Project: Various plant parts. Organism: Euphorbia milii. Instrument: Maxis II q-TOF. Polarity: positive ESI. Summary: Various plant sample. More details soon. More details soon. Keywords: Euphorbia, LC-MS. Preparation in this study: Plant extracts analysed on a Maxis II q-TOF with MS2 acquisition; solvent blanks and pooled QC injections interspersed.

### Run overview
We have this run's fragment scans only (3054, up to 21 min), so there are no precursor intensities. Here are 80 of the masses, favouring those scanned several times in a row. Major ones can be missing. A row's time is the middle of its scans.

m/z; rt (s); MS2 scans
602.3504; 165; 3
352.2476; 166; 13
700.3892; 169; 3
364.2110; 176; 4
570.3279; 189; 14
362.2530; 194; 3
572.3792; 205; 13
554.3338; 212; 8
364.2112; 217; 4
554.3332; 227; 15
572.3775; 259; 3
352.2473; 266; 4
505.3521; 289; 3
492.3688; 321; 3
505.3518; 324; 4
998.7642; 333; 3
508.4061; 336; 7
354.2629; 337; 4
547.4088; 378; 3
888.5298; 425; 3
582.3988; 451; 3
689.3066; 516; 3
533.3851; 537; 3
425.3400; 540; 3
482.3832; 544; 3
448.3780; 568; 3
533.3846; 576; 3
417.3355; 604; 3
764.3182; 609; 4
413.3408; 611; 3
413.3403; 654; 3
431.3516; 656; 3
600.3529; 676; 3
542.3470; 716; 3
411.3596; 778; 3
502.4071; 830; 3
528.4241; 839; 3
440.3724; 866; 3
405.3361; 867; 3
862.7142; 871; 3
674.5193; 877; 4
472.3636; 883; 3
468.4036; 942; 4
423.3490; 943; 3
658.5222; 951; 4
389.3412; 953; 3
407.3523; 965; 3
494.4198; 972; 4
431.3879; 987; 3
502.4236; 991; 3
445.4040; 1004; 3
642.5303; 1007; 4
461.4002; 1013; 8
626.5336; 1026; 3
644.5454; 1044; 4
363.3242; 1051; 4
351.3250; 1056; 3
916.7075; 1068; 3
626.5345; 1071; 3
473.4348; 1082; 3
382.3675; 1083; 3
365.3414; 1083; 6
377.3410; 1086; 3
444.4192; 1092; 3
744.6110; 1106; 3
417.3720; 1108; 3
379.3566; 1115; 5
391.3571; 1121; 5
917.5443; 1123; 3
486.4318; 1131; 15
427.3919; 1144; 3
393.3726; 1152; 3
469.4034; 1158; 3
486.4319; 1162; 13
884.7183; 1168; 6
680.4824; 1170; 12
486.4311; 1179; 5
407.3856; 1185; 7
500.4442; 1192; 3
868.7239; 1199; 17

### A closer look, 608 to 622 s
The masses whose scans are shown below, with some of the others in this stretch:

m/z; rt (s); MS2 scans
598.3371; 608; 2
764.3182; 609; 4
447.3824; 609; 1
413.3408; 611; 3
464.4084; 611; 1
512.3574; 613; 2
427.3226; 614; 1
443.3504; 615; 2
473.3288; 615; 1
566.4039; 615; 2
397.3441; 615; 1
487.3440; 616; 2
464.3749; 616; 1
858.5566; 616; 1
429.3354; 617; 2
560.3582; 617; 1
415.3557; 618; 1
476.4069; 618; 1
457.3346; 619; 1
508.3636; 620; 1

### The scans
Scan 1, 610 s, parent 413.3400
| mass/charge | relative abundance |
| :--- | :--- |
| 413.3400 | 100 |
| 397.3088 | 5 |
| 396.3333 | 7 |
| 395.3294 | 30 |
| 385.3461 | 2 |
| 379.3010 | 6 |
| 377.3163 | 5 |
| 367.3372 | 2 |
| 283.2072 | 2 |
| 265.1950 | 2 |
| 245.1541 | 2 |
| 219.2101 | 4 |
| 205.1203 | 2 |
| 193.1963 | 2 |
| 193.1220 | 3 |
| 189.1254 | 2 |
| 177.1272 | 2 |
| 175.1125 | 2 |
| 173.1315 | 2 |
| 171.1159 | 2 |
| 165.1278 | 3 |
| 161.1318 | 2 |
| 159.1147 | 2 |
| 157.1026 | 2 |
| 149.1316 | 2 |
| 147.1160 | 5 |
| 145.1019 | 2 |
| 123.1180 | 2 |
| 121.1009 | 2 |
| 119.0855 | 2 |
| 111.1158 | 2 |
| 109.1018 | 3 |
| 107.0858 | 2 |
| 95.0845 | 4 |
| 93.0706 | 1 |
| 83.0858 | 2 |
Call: The ion is C28H45O2+. (p = 0.97). Likely class: Steroids and steroid derivatives.
Assigned peaks:
- 413.3400 C28H45O2+ precursor
- 397.3088 C27H41O2+
- 395.3294 C28H43O+
- 385.3461 C27H45O+
- 379.3010 C27H39O+
- 377.3163 C28H41+
- 367.3372 C27H43+
- 283.2072 C20H27O+
- 245.1541 C16H21O2+
- 219.2101 C16H27+
- 205.1203 C13H17O2+
- 193.1963 C14H25+
- 193.1220 C12H17O2+
- 189.1254 C13H17O+
- 177.1272 C12H17O+
- 175.1125 C12H15O+
- 173.1315 C13H17+
- 171.1159 C13H15+
- 165.1278 C11H17O+
- 159.1147 C12H15+
- 157.1026 C12H13+
- 147.1160 C11H15+
- 145.1019 C11H13+
- 123.1180 C9H15+
- 119.0855 C9H11+
- 111.1158 C8H15+
- 109.1018 C8H13+
- 107.0858 C8H11+
- 95.0845 C7H11+
- 93.0706 C7H9+
- 83.0858 C6H11+

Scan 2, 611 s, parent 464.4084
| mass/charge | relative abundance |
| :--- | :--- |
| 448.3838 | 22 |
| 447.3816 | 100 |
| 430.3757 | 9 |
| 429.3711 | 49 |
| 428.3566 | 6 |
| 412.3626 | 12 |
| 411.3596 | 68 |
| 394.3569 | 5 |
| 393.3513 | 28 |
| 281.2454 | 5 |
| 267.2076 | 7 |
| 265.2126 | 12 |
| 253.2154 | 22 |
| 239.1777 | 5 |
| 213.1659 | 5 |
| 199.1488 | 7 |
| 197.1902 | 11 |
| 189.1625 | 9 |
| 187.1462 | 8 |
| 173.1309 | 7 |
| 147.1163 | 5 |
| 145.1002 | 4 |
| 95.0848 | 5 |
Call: The ion is C29H54NO3+. (p = 1.00).
Assigned peaks:
- 447.3816 C29H51O3+
- 429.3711 C29H49O2+
- 411.3596 C29H47O+
- 393.3513 C29H45+
- 281.2454 C18H33O2+
- 265.2126 C17H29O2+
- 253.2154 C16H29O2+
- 239.1777 C18H23+
- 199.1488 C15H19+
- 197.1902 C13H25O+
- 189.1625 C14H21+
- 187.1462 C14H19+
- 173.1309 C13H17+
- 147.1163 C11H15+
- 145.1002 C11H13+
- 95.0848 C7H11+

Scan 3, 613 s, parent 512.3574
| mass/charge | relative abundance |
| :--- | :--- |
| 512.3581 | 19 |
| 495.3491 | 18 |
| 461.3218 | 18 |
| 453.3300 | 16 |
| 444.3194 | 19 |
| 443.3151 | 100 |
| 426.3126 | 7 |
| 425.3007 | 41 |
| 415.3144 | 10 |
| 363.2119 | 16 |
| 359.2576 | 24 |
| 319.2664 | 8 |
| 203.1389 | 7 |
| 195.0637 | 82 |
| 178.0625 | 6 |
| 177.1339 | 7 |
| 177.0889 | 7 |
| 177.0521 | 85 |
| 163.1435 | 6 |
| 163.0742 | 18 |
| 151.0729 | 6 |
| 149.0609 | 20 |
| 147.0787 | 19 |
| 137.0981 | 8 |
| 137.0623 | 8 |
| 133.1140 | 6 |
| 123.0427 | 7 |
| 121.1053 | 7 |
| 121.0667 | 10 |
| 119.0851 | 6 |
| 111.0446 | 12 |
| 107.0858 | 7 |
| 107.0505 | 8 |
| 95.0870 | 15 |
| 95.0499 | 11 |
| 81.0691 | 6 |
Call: Small ions: 107.0858 C8H11+, 95.0870 C7H11+. No formula scored well. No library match.

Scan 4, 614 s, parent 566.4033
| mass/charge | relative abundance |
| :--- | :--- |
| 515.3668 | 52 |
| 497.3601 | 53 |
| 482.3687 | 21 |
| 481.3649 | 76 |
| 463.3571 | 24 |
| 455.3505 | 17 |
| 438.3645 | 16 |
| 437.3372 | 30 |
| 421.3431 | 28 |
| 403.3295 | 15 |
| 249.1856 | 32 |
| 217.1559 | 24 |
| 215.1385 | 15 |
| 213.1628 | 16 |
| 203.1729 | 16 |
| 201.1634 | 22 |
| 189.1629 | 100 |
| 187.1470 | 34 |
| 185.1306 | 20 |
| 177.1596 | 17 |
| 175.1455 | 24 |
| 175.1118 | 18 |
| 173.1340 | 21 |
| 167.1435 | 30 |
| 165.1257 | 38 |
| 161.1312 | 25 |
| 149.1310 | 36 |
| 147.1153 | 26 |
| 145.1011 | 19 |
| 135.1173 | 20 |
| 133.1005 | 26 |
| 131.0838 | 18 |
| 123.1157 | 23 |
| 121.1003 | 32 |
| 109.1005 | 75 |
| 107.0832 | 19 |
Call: Tentative composition C32H56NO7+. (p = 0.89).
Assigned peaks:
- 463.3571 C25H51O7+
- 455.3505 C30H47O3+
- 437.3372 C30H45O2+
- 421.3431 C30H45O+
- 249.1856 C16H25O2+
- 217.1559 C15H21O+
- 213.1628 C16H21+
- 201.1634 C15H21+
- 189.1629 C14H21+
- 187.1470 C14H19+
- 185.1306 C14H17+
- 175.1118 C12H15O+
- 173.1340 C13H17+
- 167.1435 C11H19O+
- 165.1257 C11H17O+
- 147.1153 C11H15+
- 145.1011 C11H13+
- 135.1173 C10H15+
- 131.0838 C10H11+
- 123.1157 C9H15+
- 109.1005 C8H13+

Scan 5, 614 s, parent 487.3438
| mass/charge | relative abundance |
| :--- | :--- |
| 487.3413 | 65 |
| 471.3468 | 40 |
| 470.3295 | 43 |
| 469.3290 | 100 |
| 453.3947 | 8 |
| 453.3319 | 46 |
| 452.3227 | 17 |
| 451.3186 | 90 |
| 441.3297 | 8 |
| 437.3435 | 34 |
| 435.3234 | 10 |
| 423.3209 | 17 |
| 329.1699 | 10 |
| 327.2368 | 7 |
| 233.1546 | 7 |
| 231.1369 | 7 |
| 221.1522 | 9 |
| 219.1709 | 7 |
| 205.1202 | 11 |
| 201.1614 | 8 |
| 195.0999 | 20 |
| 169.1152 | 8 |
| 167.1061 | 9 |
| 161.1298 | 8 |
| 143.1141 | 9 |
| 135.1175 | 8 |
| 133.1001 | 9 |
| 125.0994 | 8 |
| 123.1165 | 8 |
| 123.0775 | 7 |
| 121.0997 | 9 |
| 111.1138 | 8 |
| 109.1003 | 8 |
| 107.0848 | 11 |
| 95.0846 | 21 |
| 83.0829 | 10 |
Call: The ion is C30H47O5+. (p = 0.91).
Assigned peaks:
- 487.3413 C30H47O5+ precursor
- 469.3290 C30H45O4+
- 451.3186 C30H43O3+
- 423.3209 C29H43O2+
- 233.1546 C15H21O2+
- 231.1369 C15H19O2+
- 221.1522 C14H21O2+
- 205.1202 C13H17O2+
- 201.1614 C15H21+
- 195.0999 C11H15O3+
- 167.1061 C10H15O2+
- 135.1175 C10H15+
- 123.1165 C9H15+
- 109.1003 C8H13+
- 107.0848 C8H11+
- 95.0846 C7H11+

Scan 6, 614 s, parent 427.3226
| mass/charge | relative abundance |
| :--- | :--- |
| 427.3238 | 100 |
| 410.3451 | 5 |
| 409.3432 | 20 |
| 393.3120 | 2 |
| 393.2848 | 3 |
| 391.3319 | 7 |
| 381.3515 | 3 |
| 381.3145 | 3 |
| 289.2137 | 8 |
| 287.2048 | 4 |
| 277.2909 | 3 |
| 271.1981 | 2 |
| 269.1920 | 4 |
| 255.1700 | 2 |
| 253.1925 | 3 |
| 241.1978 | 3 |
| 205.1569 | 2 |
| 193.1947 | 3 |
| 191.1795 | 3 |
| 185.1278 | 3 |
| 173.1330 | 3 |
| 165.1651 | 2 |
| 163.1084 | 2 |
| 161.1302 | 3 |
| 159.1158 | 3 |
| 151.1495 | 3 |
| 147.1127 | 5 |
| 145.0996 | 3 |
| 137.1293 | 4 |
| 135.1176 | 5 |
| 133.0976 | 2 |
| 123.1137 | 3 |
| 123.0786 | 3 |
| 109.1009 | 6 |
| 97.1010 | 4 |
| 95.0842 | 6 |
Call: Tentative composition C28H43O3+. This spectrum alone may not be enough to confirm it.

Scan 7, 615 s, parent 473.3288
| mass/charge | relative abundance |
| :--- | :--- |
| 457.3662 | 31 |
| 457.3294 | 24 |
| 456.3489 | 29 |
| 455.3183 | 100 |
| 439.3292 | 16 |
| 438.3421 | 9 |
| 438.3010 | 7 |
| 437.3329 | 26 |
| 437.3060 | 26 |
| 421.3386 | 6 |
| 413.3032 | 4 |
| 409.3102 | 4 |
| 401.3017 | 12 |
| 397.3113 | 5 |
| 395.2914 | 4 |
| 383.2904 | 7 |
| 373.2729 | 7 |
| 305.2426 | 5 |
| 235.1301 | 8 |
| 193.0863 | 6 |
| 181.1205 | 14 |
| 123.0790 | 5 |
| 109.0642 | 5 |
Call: Tentative composition C29H45O5+. A better scan would help confirm this. (p = 0.82).
Assigned peaks:
- 455.3183 C29H43O4+
- 437.3060 C29H41O3+
- 413.3032 C27H41O3+
- 409.3102 C28H41O2+
- 401.3017 C26H41O3+
- 397.3113 C27H41O2+
- 395.2914 C27H39O2+
- 383.2904 C26H39O2+
- 373.2729 C24H37O3+
- 235.1301 C14H19O3+
- 193.0863 C11H13O3+
- 181.1205 C11H17O2+
- 123.0790 C8H11O+
- 109.0642 C7H9O+
Possible structures for C29H44O5 [M+H]+ (probability):
- COc1cc(C)c(OC)c(CC=C(C)CC(=O)CC2(C)CCCC2(C)C(=O)CCC(C)(C)O)c1: 7%
- COc1cc(C)c(OC)c(CC=C(C)CC(O)CC2(C)CC3C(O)C4OC4CC2(C)C3(C)C)c1: 3%
- not listed: 90%

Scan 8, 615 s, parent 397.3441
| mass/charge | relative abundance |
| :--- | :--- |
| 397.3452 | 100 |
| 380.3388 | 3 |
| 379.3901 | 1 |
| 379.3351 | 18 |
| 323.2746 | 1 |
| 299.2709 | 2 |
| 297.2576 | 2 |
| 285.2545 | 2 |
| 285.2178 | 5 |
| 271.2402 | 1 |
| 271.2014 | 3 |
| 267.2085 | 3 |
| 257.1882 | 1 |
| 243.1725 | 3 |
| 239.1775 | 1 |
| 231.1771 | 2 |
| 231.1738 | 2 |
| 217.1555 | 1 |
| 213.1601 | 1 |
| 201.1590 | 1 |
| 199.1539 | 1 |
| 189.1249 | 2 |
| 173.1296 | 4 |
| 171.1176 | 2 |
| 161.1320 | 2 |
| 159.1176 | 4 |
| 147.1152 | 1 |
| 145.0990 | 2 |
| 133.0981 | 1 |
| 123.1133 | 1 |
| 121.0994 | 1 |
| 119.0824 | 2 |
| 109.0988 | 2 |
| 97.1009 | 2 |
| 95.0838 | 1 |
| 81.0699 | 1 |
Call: The ion is C28H45O+. (p = 0.90). Likely class: Steroids and steroid derivatives.
Assigned peaks:
- 397.3452 C28H45O+ precursor
- 379.3351 C28H43+
- 323.2746 C24H35+
- 299.2709 C22H35+
- 297.2576 C22H33+
- 285.2545 C21H33+
- 285.2178 C20H29O+
- 271.2402 C20H31+
- 267.2085 C20H27+
- 257.1882 C18H25O+
- 243.1725 C17H23O+
- 239.1775 C18H23+
- 231.1738 C16H23O+
- 189.1249 C13H17O+
- 171.1176 C13H15+
- 159.1176 C12H15+
- 147.1152 C11H15+
- 145.0990 C11H13+
- 97.1009 C7H13+
- 95.0838 C7H11+
- 81.0699 C6H9+

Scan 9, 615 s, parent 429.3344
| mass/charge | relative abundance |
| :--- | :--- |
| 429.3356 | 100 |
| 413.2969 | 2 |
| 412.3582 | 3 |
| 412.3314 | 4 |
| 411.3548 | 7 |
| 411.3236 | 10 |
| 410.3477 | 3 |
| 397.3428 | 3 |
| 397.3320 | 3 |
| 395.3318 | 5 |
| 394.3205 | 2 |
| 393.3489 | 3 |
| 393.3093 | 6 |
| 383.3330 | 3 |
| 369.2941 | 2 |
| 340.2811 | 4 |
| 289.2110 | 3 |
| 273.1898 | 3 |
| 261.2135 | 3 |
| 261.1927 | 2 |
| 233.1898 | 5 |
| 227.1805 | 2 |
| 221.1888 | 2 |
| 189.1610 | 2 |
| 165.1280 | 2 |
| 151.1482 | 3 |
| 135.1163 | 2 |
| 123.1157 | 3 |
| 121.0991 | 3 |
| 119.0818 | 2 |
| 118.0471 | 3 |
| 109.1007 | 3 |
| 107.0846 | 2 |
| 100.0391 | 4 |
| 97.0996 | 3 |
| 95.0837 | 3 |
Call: Tentative composition C28H45O3+.

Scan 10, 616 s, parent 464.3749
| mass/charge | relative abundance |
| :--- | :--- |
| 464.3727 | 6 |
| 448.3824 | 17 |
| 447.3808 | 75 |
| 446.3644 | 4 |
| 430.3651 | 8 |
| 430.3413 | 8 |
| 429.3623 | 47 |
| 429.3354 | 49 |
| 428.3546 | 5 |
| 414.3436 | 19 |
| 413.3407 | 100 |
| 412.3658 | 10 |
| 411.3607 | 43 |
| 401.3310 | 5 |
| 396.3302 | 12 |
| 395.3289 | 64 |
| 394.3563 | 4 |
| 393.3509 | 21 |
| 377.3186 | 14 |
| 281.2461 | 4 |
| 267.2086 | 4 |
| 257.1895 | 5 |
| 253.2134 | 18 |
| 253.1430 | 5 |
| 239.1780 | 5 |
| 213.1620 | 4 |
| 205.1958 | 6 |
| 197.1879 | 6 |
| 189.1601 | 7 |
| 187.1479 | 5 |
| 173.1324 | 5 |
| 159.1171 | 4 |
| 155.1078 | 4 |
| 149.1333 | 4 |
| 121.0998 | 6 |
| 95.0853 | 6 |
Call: Tentative composition C28H50NO4+.

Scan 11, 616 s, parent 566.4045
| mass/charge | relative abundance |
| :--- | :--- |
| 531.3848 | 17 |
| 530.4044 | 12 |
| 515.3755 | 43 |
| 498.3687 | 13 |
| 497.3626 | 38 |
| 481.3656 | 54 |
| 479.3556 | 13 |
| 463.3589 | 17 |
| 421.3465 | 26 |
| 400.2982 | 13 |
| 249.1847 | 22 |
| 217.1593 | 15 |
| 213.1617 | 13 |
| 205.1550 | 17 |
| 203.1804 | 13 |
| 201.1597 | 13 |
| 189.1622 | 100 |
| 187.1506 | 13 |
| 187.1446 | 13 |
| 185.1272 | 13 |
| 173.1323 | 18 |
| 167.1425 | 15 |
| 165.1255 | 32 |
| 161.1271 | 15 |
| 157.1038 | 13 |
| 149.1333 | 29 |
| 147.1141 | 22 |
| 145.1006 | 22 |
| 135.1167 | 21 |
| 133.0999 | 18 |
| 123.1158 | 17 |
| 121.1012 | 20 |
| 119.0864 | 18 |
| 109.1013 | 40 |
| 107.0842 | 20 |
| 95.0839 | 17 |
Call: Tentative composition C32H56NO7+. (p = 0.89).
Assigned peaks:
- 463.3589 C25H51O7+
- 249.1847 C16H25O2+
- 217.1593 C15H21O+
- 213.1617 C16H21+
- 203.1804 C15H23+
- 189.1622 C14H21+
- 173.1323 C13H17+
- 167.1425 C11H19O+
- 165.1255 C11H17O+
- 145.1006 C11H13+
- 135.1167 C10H15+
- 123.1158 C9H15+
- 119.0864 C9H11+
- 109.1013 C8H13+
- 107.0842 C8H11+
- 95.0839 C7H11+

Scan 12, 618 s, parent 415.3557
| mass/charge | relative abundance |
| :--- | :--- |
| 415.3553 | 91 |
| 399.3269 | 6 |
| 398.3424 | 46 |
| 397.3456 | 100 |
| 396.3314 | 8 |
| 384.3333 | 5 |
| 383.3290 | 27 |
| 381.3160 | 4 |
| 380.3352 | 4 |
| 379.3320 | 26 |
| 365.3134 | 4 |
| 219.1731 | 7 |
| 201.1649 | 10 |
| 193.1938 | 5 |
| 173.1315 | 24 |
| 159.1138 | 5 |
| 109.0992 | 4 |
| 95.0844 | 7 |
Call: Tentative composition C28H47O2+. This ion alone may not settle the call. (p = 0.72).
Assigned peaks:
- 415.3553 C28H47O2+ precursor
- 399.3269 C27H43O2+
- 397.3456 C28H45O+
- 383.3290 C27H43O+
- 381.3160 C27H41O+
- 379.3320 C28H43+
- 219.1731 C15H23O+
- 201.1649 C15H21+
- 193.1938 C14H25+
- 173.1315 C13H17+
- 109.0992 C8H13+
- 95.0844 C7H11+

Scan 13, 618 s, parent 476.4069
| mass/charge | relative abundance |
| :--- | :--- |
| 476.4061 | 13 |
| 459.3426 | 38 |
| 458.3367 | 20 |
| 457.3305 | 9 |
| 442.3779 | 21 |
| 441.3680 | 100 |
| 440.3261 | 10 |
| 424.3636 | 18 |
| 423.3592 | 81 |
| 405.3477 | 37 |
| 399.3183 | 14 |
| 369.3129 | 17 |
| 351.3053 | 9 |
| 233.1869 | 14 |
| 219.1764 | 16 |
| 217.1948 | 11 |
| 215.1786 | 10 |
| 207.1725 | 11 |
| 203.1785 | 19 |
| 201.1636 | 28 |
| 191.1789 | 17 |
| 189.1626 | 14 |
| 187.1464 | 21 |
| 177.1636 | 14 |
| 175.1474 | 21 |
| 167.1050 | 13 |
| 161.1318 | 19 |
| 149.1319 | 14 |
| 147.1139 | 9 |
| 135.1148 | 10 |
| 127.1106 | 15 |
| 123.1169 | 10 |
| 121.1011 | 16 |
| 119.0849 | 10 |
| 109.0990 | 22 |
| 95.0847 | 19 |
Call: C30H54NO3+; most likely C30H50O3 as [M+NH4]+. No structure assigned. (p = 0.95).
Assigned peaks:
- 476.4061 C30H54NO3+ precursor
- 441.3680 C30H49O2+
- 423.3592 C30H47O+
- 405.3477 C30H45+
- 233.1869 C16H25O+
- 219.1764 C15H23O+
- 217.1948 C16H25+
- 215.1786 C16H23+
- 207.1725 C14H23O+
- 203.1785 C15H23+
- 201.1636 C15H21+
- 191.1789 C14H23+
- 189.1626 C14H21+
- 187.1464 C14H19+
- 177.1636 C13H21+
- 175.1474 C13H19+
- 167.1050 C10H15O2+
- 135.1148 C10H15+
- 127.1106 C8H15O+
- 123.1169 C9H15+
- 119.0849 C9H11+
- 95.0847 C7H11+

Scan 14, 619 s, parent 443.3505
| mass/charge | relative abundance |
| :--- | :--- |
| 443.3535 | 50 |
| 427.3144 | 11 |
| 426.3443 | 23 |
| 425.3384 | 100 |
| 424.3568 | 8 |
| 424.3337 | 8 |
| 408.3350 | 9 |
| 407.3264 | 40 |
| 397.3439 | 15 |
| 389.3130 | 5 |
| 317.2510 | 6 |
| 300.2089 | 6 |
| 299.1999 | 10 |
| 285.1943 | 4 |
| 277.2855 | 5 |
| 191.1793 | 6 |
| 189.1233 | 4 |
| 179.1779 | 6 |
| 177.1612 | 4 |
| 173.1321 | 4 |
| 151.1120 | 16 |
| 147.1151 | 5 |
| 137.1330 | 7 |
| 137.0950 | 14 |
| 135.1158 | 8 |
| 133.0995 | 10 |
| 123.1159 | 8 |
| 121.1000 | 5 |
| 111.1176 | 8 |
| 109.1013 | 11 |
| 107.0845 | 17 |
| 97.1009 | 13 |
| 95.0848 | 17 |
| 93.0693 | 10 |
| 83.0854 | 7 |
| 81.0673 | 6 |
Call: C29H47O3+; most likely C29H46O3 as [M+H]+. No structure assigned. (p = 0.82).
Assigned peaks:
- 443.3535 C29H47O3+ precursor
- 425.3384 C29H45O2+
- 407.3264 C29H43O+
- 397.3439 C28H45O+
- 299.1999 C20H27O2+
- 277.2855 C20H37+
- 191.1793 C14H23+
- 179.1779 C13H23+
- 173.1321 C13H17+
- 151.1120 C10H15O+
- 147.1151 C11H15+
- 137.1330 C10H17+
- 137.0950 C9H13O+
- 135.1158 C10H15+
- 123.1159 C9H15+
- 111.1176 C8H15+
- 109.1013 C8H13+
- 107.0845 C8H11+
- 97.1009 C7H13+
- 95.0848 C7H11+
- 93.0693 C7H9+
- 83.0854 C6H11+

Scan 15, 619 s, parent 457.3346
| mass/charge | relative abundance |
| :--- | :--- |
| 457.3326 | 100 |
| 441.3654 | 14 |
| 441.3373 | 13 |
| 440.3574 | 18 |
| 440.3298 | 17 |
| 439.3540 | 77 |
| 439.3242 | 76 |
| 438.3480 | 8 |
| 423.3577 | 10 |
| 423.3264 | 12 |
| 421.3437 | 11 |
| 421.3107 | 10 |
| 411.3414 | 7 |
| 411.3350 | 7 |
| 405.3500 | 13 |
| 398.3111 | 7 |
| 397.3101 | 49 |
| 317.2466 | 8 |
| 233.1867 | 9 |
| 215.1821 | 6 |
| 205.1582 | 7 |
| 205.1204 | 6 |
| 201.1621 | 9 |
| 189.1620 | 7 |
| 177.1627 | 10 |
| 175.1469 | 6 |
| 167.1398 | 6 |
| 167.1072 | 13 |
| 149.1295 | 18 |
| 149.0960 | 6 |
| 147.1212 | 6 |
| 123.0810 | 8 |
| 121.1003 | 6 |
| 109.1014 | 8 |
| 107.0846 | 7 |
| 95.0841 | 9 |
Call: Tentative composition C29H45O4+. This ion alone may not settle the call.

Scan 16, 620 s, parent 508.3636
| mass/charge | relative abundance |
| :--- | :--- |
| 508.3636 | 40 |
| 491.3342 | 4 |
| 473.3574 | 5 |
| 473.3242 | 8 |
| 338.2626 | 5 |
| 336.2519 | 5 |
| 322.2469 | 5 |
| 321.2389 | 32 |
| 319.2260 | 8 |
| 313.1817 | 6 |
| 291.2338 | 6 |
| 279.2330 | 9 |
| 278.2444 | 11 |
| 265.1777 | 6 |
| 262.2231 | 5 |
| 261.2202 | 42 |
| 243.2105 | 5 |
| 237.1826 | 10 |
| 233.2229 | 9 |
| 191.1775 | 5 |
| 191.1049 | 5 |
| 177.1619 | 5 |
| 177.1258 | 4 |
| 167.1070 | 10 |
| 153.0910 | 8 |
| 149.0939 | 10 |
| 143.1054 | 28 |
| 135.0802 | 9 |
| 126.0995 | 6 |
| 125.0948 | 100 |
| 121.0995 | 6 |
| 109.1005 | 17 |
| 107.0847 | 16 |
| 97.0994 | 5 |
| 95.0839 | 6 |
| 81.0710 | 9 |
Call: Candidate ion formulas, none certain: C29H50NO6+ 0.81. Under C29H50NO6+: fragments: 491.3342 C29H47O6+, 473.3242 C29H45O5+, 336.2519 C20H34NO3+, 321.2389 C20H33O3+, 319.2260 C20H31O3+, 291.2338 C19H31O2+, 279.2330 C18H31O2+, 278.2444 C18H32NO+, 265.1777 C16H25O3+, 261.2202 C18H29O+, 243.2105 C18H27+, 237.1826 C15H25O2+, 191.1775 C14H23+, 191.1049 C12H15O2+, 177.1619 C13H21+, 177.1258 C12H17O+, 167.1070 C10H15O2+, 153.0910 C9H13O2+, 149.0939 C10H13O+, 143.1054 C8H15O2+, 135.0802 C9H11O+, 125.0948 C8H13O+, 109.1005 C8H13+, 107.0847 C8H11+, 97.0994 C7H13+, 95.0839 C7H11+, 81.0710 C6H9+. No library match.

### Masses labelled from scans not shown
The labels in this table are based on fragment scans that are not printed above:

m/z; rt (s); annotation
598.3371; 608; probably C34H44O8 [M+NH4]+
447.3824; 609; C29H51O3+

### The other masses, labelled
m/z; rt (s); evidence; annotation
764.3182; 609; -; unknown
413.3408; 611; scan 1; C28H45O2+
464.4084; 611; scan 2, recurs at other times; C29H54NO3+ (perhaps background, or a peak's tail)
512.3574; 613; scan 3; unknown
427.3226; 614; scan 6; tentatively C28H43O3+
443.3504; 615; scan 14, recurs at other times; probably C29H46O3 [M+H]+ (perhaps background, or a peak's tail)
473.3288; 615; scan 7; tentatively C29H45O5+
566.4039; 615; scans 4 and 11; tentatively C32H56NO7+
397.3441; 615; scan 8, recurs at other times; C28H45O+ (perhaps background, or a peak's tail)
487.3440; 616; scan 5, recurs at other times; C30H47O5+ (perhaps background, or a peak's tail)
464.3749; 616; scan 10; tentatively C28H50NO4+
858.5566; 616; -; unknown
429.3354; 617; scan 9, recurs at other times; tentatively C28H45O3+ (perhaps background, or a peak's tail)
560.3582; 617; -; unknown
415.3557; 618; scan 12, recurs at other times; tentatively C28H47O2+ (perhaps background, or a peak's tail)
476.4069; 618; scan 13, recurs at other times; probably C30H50O3 [M+NH4]+ (perhaps background, or a peak's tail)
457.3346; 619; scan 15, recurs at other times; tentatively C29H45O4+ (perhaps background, or a peak's tail)
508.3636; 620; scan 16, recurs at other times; unknown (perhaps background, or a peak's tail)